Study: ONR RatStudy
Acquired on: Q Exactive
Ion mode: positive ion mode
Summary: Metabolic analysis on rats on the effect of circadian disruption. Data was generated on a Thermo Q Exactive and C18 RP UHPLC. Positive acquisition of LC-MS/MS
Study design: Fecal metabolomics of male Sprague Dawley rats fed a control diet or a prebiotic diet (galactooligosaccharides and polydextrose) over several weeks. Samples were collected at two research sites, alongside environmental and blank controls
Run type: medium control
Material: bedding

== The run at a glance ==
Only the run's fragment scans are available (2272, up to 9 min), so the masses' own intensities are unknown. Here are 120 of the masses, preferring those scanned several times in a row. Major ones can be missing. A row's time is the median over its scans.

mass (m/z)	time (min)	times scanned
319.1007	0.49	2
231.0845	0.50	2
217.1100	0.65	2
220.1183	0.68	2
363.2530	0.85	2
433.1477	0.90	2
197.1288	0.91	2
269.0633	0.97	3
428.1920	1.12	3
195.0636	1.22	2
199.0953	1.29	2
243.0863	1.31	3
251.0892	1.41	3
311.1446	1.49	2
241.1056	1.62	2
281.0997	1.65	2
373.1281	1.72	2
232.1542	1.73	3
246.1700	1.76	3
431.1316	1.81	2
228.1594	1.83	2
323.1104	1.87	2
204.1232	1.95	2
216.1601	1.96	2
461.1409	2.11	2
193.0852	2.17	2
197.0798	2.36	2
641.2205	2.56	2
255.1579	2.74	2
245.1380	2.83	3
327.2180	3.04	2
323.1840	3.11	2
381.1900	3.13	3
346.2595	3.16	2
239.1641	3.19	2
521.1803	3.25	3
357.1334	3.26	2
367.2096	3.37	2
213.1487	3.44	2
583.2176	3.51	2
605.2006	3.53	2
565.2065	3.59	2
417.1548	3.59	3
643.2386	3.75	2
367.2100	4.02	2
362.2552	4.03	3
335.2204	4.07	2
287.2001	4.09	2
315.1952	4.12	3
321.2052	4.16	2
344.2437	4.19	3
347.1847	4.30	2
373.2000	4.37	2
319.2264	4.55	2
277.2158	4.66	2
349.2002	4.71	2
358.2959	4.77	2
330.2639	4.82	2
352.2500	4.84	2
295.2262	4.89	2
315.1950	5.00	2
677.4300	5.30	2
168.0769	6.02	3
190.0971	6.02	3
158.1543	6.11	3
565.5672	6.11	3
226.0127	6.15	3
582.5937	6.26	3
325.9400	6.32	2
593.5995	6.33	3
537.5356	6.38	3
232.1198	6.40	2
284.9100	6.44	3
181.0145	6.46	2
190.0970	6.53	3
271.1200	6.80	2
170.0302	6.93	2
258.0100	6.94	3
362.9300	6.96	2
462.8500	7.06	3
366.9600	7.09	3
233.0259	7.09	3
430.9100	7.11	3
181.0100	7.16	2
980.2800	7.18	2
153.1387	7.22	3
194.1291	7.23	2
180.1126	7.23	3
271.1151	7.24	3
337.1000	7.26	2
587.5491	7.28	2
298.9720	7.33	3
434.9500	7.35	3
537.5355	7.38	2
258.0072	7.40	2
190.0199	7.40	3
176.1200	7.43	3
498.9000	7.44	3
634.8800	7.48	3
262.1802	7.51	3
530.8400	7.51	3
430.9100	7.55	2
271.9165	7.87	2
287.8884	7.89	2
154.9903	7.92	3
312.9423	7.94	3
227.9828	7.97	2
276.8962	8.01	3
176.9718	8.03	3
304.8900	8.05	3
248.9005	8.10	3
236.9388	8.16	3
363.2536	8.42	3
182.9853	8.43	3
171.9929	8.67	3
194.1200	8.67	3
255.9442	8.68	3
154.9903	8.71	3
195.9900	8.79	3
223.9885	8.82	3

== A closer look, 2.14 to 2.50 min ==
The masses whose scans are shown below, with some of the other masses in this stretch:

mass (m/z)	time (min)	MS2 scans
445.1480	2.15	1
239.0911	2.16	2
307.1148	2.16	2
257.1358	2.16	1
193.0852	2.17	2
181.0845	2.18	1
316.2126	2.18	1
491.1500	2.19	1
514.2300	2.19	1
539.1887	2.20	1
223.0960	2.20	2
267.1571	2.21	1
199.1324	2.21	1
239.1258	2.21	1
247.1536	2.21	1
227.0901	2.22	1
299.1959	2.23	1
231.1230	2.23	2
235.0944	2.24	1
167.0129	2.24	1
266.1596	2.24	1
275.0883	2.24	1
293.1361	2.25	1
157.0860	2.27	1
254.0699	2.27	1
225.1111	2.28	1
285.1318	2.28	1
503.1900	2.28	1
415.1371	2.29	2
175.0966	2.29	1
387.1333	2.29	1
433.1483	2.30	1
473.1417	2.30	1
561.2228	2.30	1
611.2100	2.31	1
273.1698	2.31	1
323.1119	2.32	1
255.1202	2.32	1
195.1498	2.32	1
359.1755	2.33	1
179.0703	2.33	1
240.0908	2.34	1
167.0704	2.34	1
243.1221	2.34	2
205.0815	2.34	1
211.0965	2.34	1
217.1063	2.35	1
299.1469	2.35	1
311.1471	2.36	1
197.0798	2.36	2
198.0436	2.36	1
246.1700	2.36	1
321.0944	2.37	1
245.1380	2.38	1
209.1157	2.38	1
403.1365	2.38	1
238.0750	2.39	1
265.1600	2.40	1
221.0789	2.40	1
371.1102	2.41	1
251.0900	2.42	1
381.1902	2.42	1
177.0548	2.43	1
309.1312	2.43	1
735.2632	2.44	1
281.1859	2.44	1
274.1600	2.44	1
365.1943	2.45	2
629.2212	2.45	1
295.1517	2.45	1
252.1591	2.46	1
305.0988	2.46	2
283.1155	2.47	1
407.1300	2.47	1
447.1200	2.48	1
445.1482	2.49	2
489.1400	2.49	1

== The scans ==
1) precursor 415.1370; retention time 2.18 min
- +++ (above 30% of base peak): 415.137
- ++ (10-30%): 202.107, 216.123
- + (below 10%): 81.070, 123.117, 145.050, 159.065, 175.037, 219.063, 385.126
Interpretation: Ion formula probably C20H24NaO8+. A better scan would help confirm this.

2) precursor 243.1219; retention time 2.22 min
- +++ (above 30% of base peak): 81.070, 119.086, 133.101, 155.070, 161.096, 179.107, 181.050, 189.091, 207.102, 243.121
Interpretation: Losses from the precursor: 2 H2O to 207.102, 3 H2O to 189.091, CH2O2 + H2O to 179.107, C6H10O5 to 81.070. Tentative formulas, best first: C12H19O5+ 0.89. If right, neutral C12H18O5, [M+H]+. Assuming C12H19O5+: assigned product ions: 207.102 C12H15O3+, 189.091 C12H13O2+, 181.050 C9H9O4+, 179.107 C11H15O2+, 161.096 C11H13O+, 155.070 C8H11O3+, 133.101 C10H13+, 119.086 C9H11+, 81.070 C6H9+. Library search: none. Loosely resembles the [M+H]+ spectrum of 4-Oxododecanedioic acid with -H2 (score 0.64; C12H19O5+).

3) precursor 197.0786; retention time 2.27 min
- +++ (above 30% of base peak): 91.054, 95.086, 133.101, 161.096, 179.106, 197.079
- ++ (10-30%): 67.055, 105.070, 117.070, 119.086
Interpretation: Ion formula probably C8H14NaO4+. A better scan would help confirm this.

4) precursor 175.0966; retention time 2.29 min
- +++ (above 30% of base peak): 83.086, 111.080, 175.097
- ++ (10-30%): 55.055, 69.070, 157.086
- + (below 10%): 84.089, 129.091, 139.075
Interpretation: Ion formula C8H15O4+; adduct and structure open. Class: Fatty Acyls.
Fragment ions: 55.055 C4H7+; 69.070 C5H9+; 83.086 C6H11+ (loss of C2H4O4); 111.080 C7H11O+ (loss of CH2O2 + H2O); 129.091 C7H13O2+ (loss of CH2O2); 139.075 C8H11O2+ (loss of 2 H2O); 157.086 C8H13O3+ (loss of H2O); 175.097 precursor

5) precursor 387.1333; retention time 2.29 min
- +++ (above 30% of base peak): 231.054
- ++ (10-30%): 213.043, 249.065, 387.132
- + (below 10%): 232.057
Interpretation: Tentative formulas, best first: C15H23N4O6S+ 0.09. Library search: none.

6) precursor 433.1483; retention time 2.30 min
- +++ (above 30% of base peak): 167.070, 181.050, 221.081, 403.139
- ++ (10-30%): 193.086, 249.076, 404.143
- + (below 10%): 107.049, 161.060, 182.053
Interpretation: Likely formula C22H24O9 ([M+H]+, ion C22H25O9+).
Candidates for C22H24O9 [M+H]+, with the chance of each: C=C(C(=O)c1cc(OC)c(O)c(OC)c1)C(CO)C(=O)c1cc(OC)c(O)c(OC)c1 (18%); COc1cc(C2OC(=O)C3C(c4cc(OC)c(O)c(OC)c4)OCC23)cc(OC)c1O (in silico) (9%); something else (73%)
Fragment ions: 107.049 C7H7O+; 161.060 C10H9O2+; 167.070 C9H11O3+; 181.050 C9H9O4+; 193.086 C11H13O3+; 221.081 C12H13O4+; 249.076 C13H13O5+; 403.139 C21H23O8+ (loss of CH2O)

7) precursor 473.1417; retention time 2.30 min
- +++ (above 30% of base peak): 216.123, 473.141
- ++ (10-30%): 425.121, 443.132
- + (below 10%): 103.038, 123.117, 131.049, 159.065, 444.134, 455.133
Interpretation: Ion formula probably C22H26NaO10+. This spectrum alone may not be enough to confirm it.
Candidates for C22H26O10 [M+Na]+, with the chance of each: COc1cc(C(=O)C(CO)Oc2c(OC)cc(C(=O)CCO)cc2OC)cc(OC)c1O (in silico) (10%); something else (90%)
Fragment ions: 103.038 C4H7O3+; 123.117 C9H15+; 131.049 C9H7O+; 159.065 C7H11O4+; 425.121 C21H22NaO8+ (loss of CH4O2); 443.132 C21H24NaO9+ (loss of CH2O); 455.133 C22H24NaO9+ (loss of H2O); 473.141 precursor

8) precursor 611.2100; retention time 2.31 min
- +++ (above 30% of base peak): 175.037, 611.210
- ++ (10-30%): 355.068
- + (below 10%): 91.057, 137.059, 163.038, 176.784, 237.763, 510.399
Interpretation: Likely formula C30H36O12 ([M+Na]+, ion C30H36NaO12+). A better scan would help confirm this.
Fragment ions: 137.059 C8H9O2+; 163.038 C9H7O3+; 175.037 C8H8NaO3+; 355.068 C15H15O10+; 611.210 precursor

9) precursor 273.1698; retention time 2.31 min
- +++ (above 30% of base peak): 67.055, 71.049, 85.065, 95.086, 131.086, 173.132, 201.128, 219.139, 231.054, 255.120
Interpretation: Losses from the precursor: 3 H2O to 219.139. By mass alone: 95.086 C7H11+, 67.055 C5H7+. No confident formula. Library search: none.

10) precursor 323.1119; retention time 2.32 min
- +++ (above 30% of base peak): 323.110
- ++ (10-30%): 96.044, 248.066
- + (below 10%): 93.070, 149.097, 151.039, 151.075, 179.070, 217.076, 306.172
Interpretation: By mass alone: 149.097 C10H13O+, 93.070 C7H9+. No confident formula. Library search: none.

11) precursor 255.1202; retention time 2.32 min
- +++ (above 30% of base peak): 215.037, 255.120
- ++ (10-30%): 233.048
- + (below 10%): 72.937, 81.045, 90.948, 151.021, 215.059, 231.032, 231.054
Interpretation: Ion formula probably C11H20NaO5+. Another ion of the same compound would help confirm this.

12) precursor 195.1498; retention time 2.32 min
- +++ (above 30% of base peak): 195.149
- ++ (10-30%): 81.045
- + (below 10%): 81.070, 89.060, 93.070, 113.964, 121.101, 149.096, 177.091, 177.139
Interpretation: Ion formula probably C11H19N2O+.
Fragment ions: 81.045 C4H5N2+; 81.070 C6H9+; 93.070 C7H9+; 121.101 C9H13+ (loss of C2H6N2O); 149.096 C10H13O+ (loss of CH6N2); 177.139 C11H17N2+ (loss of H2O); 195.149 precursor

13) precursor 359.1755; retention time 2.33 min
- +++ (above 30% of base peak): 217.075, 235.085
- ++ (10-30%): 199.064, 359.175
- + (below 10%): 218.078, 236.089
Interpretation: Reads as metal adduct ion.

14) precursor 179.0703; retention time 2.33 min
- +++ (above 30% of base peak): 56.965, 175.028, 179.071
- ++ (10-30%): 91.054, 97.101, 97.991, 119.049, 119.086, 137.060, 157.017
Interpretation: Likely formula C10H10O3 ([M+H]+, ion C10H11O3+).

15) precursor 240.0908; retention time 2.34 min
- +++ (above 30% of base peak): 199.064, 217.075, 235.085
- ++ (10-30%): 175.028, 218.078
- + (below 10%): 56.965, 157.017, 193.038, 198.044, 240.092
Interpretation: Reads as metal adduct ion.

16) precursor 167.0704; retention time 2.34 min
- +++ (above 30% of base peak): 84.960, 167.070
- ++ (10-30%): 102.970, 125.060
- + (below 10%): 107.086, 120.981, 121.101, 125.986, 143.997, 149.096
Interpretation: Ion formula C9H11O3+; adduct and structure open. Some main peaks are unassigned, so the spectrum may be mixed.

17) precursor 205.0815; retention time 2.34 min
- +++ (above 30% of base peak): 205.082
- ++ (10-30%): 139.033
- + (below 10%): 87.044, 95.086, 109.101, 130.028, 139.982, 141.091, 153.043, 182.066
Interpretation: By mass alone: 87.044 C4H7O2+. No confident formula. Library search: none.

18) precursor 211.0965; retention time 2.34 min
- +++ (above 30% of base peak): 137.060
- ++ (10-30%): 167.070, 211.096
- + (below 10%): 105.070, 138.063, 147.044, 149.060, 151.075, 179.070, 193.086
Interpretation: Ion formula C11H15O4+; adduct and structure open.
Fragment ions: 105.070 C8H9+; 137.060 C8H9O2+ (loss of C3H6O2); 147.044 C9H7O2+; 149.060 C9H9O2+ (loss of C2H6O2); 151.075 C9H11O2+ (loss of C2H4O2); 167.070 C9H11O3+ (loss of C2H4O); 179.070 C10H11O3+ (loss of CH4O); 193.086 C11H13O3+ (loss of H2O); 211.096 precursor

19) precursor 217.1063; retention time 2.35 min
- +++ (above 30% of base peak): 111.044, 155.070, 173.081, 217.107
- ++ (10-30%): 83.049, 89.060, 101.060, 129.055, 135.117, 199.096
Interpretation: Tentatively Lactone G (AA-DEG), O=C1CCCCC(=O)OCCOCCO1 or a related isomer (C10H16O5, [M+H]+).
Candidates for C10H16O5 [M+H]+, with the chance of each: Lactone G (AA-DEG), O=C1CCCCC(=O)OCCOCCO1 (48%); something else (52%)
Fragment ions: 83.049 C5H7O+; 89.060 C4H9O2+; 101.060 C5H9O2+; 111.044 C6H7O2+; 129.055 C6H9O3+ (loss of C4H8O2); 155.070 C8H11O3+ (loss of C2H6O2); 173.081 C8H13O4+ (loss of C2H4O); 199.096 C10H15O4+ (loss of H2O); 217.107 precursor

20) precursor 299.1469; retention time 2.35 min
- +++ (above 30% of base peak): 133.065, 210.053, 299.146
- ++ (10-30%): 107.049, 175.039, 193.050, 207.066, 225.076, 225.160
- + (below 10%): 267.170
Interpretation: No confident formula. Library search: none.

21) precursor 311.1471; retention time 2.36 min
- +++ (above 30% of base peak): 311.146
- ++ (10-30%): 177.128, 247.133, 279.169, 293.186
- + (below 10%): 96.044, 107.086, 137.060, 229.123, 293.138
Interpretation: Losses from the precursor: H2O to 293.138. By mass alone: 107.086 C8H11+. No confident formula. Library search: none.

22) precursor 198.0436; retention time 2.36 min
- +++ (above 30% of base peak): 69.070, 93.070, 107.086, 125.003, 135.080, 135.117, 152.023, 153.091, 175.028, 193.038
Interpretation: By mass alone: 93.070 C7H9+, 69.070 C5H9+. No confident formula. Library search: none.

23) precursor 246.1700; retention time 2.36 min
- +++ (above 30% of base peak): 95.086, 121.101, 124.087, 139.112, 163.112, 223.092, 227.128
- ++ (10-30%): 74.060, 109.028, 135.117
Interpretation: Ion formula probably C12H24NO4+.
Fragment ions: 95.086 C7H11+; 109.028 C6H5O2+; 121.101 C9H13+; 135.117 C10H15+; 139.112 C9H15O+; 163.112 C11H15O+

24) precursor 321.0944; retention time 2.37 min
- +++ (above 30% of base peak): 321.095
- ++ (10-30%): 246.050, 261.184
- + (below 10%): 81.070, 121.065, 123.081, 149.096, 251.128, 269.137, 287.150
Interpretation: Ion formula probably C11H17N2O9+. This spectrum alone may not be enough to confirm it.
Fragment ions: 81.070 C6H9+; 121.065 C8H9O+; 123.081 C8H11O+; 149.096 C10H13O+; 246.050 C8H10N2O7+•; 321.095 precursor

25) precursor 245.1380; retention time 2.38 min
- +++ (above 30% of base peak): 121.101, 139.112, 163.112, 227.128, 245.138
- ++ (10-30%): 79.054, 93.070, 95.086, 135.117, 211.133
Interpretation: Ion formula C12H21O5+; adduct and structure open.
Fragment ions: 79.054 C6H7+; 93.070 C7H9+; 95.086 C7H11+; 121.101 C9H13+; 135.117 C10H15+; 139.112 C9H15O+; 163.112 C11H15O+; 227.128 C12H19O4+ (loss of H2O); 245.138 precursor

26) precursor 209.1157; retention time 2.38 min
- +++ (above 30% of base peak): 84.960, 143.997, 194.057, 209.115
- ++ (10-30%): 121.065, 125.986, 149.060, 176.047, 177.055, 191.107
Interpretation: Ion formula probably C12H17O3+. A better scan would help confirm this.

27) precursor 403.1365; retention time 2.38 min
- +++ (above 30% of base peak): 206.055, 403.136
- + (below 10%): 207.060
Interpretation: Tentatively COc1cc(C(O)C(CO)Oc2c(OC)cc(CO)cc2OC)ccc1O (C19H24O8, [M+Na]+).
Candidates for C19H24O8 [M+Na]+, with the chance of each: COc1cc(C(O)C(CO)Oc2c(OC)cc(CO)cc2OC)ccc1O (57%); something else (43%)
Fragment ions: 206.055 C9H11NaO4+•; 403.136 precursor

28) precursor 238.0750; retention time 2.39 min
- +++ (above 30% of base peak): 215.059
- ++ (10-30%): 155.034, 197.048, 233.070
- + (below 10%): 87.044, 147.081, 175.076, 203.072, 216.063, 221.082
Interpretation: By mass alone: 87.044 C4H7O2+. No confident formula. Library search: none.

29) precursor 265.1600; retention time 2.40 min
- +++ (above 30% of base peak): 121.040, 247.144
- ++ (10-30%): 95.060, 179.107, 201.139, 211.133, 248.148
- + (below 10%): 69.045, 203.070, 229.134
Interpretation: No confident formula. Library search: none.

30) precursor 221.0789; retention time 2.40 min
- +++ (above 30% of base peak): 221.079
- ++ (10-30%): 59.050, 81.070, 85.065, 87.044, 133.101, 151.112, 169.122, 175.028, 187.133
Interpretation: Likely formula C10H14O4 ([M+Na]+, ion C10H14NaO4+). Another ion of the same compound would help confirm this.
Fragment ions: 59.050 C3H7O+; 81.070 C6H9+; 85.065 C5H9O+; 87.044 C4H7O2+; 221.079 precursor

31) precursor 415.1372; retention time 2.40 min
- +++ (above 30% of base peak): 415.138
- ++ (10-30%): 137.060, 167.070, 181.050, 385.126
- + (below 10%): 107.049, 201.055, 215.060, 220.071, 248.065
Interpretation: Likely formula C20H24O8 ([M+Na]+, ion C20H24NaO8+). A better scan would help confirm this.
Fragment ions: 107.049 C7H7O+; 137.060 C8H9O2+; 167.070 C9H11O3+; 181.050 C9H9O4+; 201.055 C12H9O3+; 220.071 C10H13NaO4+•; 248.065 C11H13NaO5+•; 385.126 C19H22NaO7+ (loss of CH2O); 415.138 precursor

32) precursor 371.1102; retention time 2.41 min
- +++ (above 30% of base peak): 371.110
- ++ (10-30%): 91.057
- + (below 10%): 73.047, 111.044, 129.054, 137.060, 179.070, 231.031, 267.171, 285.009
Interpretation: Ion formula probably C18H20NaO7+. A better scan would help confirm this.

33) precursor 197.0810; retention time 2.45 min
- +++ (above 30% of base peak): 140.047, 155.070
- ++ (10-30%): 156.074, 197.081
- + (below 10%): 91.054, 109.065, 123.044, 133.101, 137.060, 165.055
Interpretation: [M+H]+ of C10H12O4. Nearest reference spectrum 3',5'-Dimethoxy-4'-hydroxyacetophenone, O(C)c1cc(C(C)=O)cc(OC)c1O; the fit is partial, so an isomer is as likely. Alternative with the same formula: COc1cc(O)c(C(C)=O)cc1OC.
Fragment ions: 91.054 C7H7+; 109.065 C7H9O+ (loss of C3H4O3); 123.044 C7H7O2+ (loss of C3H6O2); 140.047 C7H8O3+•; 155.070 C8H11O3+ (loss of C2H2O); 197.081 precursor

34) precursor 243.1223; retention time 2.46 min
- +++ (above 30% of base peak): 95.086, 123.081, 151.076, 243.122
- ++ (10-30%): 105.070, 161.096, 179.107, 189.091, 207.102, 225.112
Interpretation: Ion formula C12H19O5+; adduct and structure open.
Fragment ions: 95.086 C7H11+; 105.070 C8H9+; 123.081 C8H11O+; 151.076 C9H11O2+ (loss of C3H8O3); 161.096 C11H13O+; 179.107 C11H15O2+ (loss of CH2O2 + H2O); 189.091 C12H13O2+ (loss of 3 H2O); 207.102 C12H15O3+ (loss of 2 H2O); 225.112 C12H17O4+ (loss of H2O); 243.122 precursor

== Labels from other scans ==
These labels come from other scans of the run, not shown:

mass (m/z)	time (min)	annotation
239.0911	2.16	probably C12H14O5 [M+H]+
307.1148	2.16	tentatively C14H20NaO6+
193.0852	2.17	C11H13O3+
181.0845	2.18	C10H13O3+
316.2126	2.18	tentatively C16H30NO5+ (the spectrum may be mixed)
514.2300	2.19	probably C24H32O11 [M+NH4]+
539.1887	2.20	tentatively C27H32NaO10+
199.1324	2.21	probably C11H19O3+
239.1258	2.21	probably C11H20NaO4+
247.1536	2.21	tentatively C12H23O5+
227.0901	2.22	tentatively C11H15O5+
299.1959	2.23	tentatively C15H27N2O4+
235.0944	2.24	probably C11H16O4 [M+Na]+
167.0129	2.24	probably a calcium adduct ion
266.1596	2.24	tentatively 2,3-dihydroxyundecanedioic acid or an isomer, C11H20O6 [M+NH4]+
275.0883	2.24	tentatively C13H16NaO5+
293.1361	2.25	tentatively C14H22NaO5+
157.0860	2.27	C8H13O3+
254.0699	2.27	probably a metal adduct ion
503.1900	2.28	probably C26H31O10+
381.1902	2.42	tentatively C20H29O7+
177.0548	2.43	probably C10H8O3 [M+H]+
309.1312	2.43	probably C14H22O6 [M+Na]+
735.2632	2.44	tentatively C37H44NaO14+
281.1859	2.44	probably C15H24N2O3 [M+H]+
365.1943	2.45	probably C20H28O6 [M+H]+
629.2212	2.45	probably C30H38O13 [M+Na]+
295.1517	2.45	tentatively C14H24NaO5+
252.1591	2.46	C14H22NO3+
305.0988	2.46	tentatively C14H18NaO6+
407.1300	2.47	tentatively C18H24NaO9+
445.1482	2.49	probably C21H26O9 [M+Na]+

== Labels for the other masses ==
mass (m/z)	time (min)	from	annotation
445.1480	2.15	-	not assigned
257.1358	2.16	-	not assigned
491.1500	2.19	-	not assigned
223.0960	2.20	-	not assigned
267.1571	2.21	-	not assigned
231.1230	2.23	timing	probably [M+H-H2O]+ of the molecule that gives 266.1596 (tentatively 2,3-dihydroxyundecanedioic acid or an isomer)
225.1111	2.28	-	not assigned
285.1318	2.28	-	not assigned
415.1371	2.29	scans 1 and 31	probably C20H24O8 [M+Na]+
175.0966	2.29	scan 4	C8H15O4+
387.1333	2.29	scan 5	not assigned
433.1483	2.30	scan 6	probably C22H24O9 [M+H]+
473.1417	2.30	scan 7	tentatively C22H26NaO10+
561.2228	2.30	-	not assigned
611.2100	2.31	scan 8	probably C30H36O12 [M+Na]+
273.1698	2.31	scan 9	not assigned
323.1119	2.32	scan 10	not assigned
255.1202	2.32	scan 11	tentatively C11H20NaO5+
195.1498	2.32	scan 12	tentatively C11H19N2O+
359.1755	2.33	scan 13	probably a metal adduct ion
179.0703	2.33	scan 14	probably C10H10O3 [M+H]+
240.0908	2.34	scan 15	probably a metal adduct ion
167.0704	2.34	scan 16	probably C9H11O3+ (the spectrum may be mixed)
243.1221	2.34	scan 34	C12H19O5+
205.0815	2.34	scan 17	not assigned
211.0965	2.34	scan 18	C11H15O4+
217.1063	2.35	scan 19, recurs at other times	tentatively Lactone G (AA-DEG) or an isomer, C10H16O5 [M+H]+, usually a lab contaminant (perhaps background, or a peak's tail)
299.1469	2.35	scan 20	not assigned
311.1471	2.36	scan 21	not assigned
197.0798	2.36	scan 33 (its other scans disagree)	tentatively 3',5'-Dimethoxy-4'-hydroxyacetophenone or an isomer, C10H12O4 [M+H]+
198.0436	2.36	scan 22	not assigned
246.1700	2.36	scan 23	tentatively C12H24NO4+
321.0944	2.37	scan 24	tentatively C11H17N2O9+
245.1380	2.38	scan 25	C12H21O5+
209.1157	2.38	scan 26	tentatively C12H17O3+
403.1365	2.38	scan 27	tentatively COc1cc(C(O)C(CO)Oc2c(OC)cc(CO)cc2OC)ccc1O, C19H24O8 [M+Na]+
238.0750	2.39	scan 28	not assigned
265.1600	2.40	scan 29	not assigned
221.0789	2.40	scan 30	probably C10H14O4 [M+Na]+
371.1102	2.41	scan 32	tentatively C18H20NaO7+
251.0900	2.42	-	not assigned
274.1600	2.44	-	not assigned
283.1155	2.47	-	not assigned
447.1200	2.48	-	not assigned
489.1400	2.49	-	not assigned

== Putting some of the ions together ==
- At 2.24 min, 2 masses probably come from one molecule, tentatively 2,3-dihydroxyundecanedioic acid or an isomer (C11H20O6): 266.1596 [M+NH4]+ and 231.1230 [M+H-H2O]+.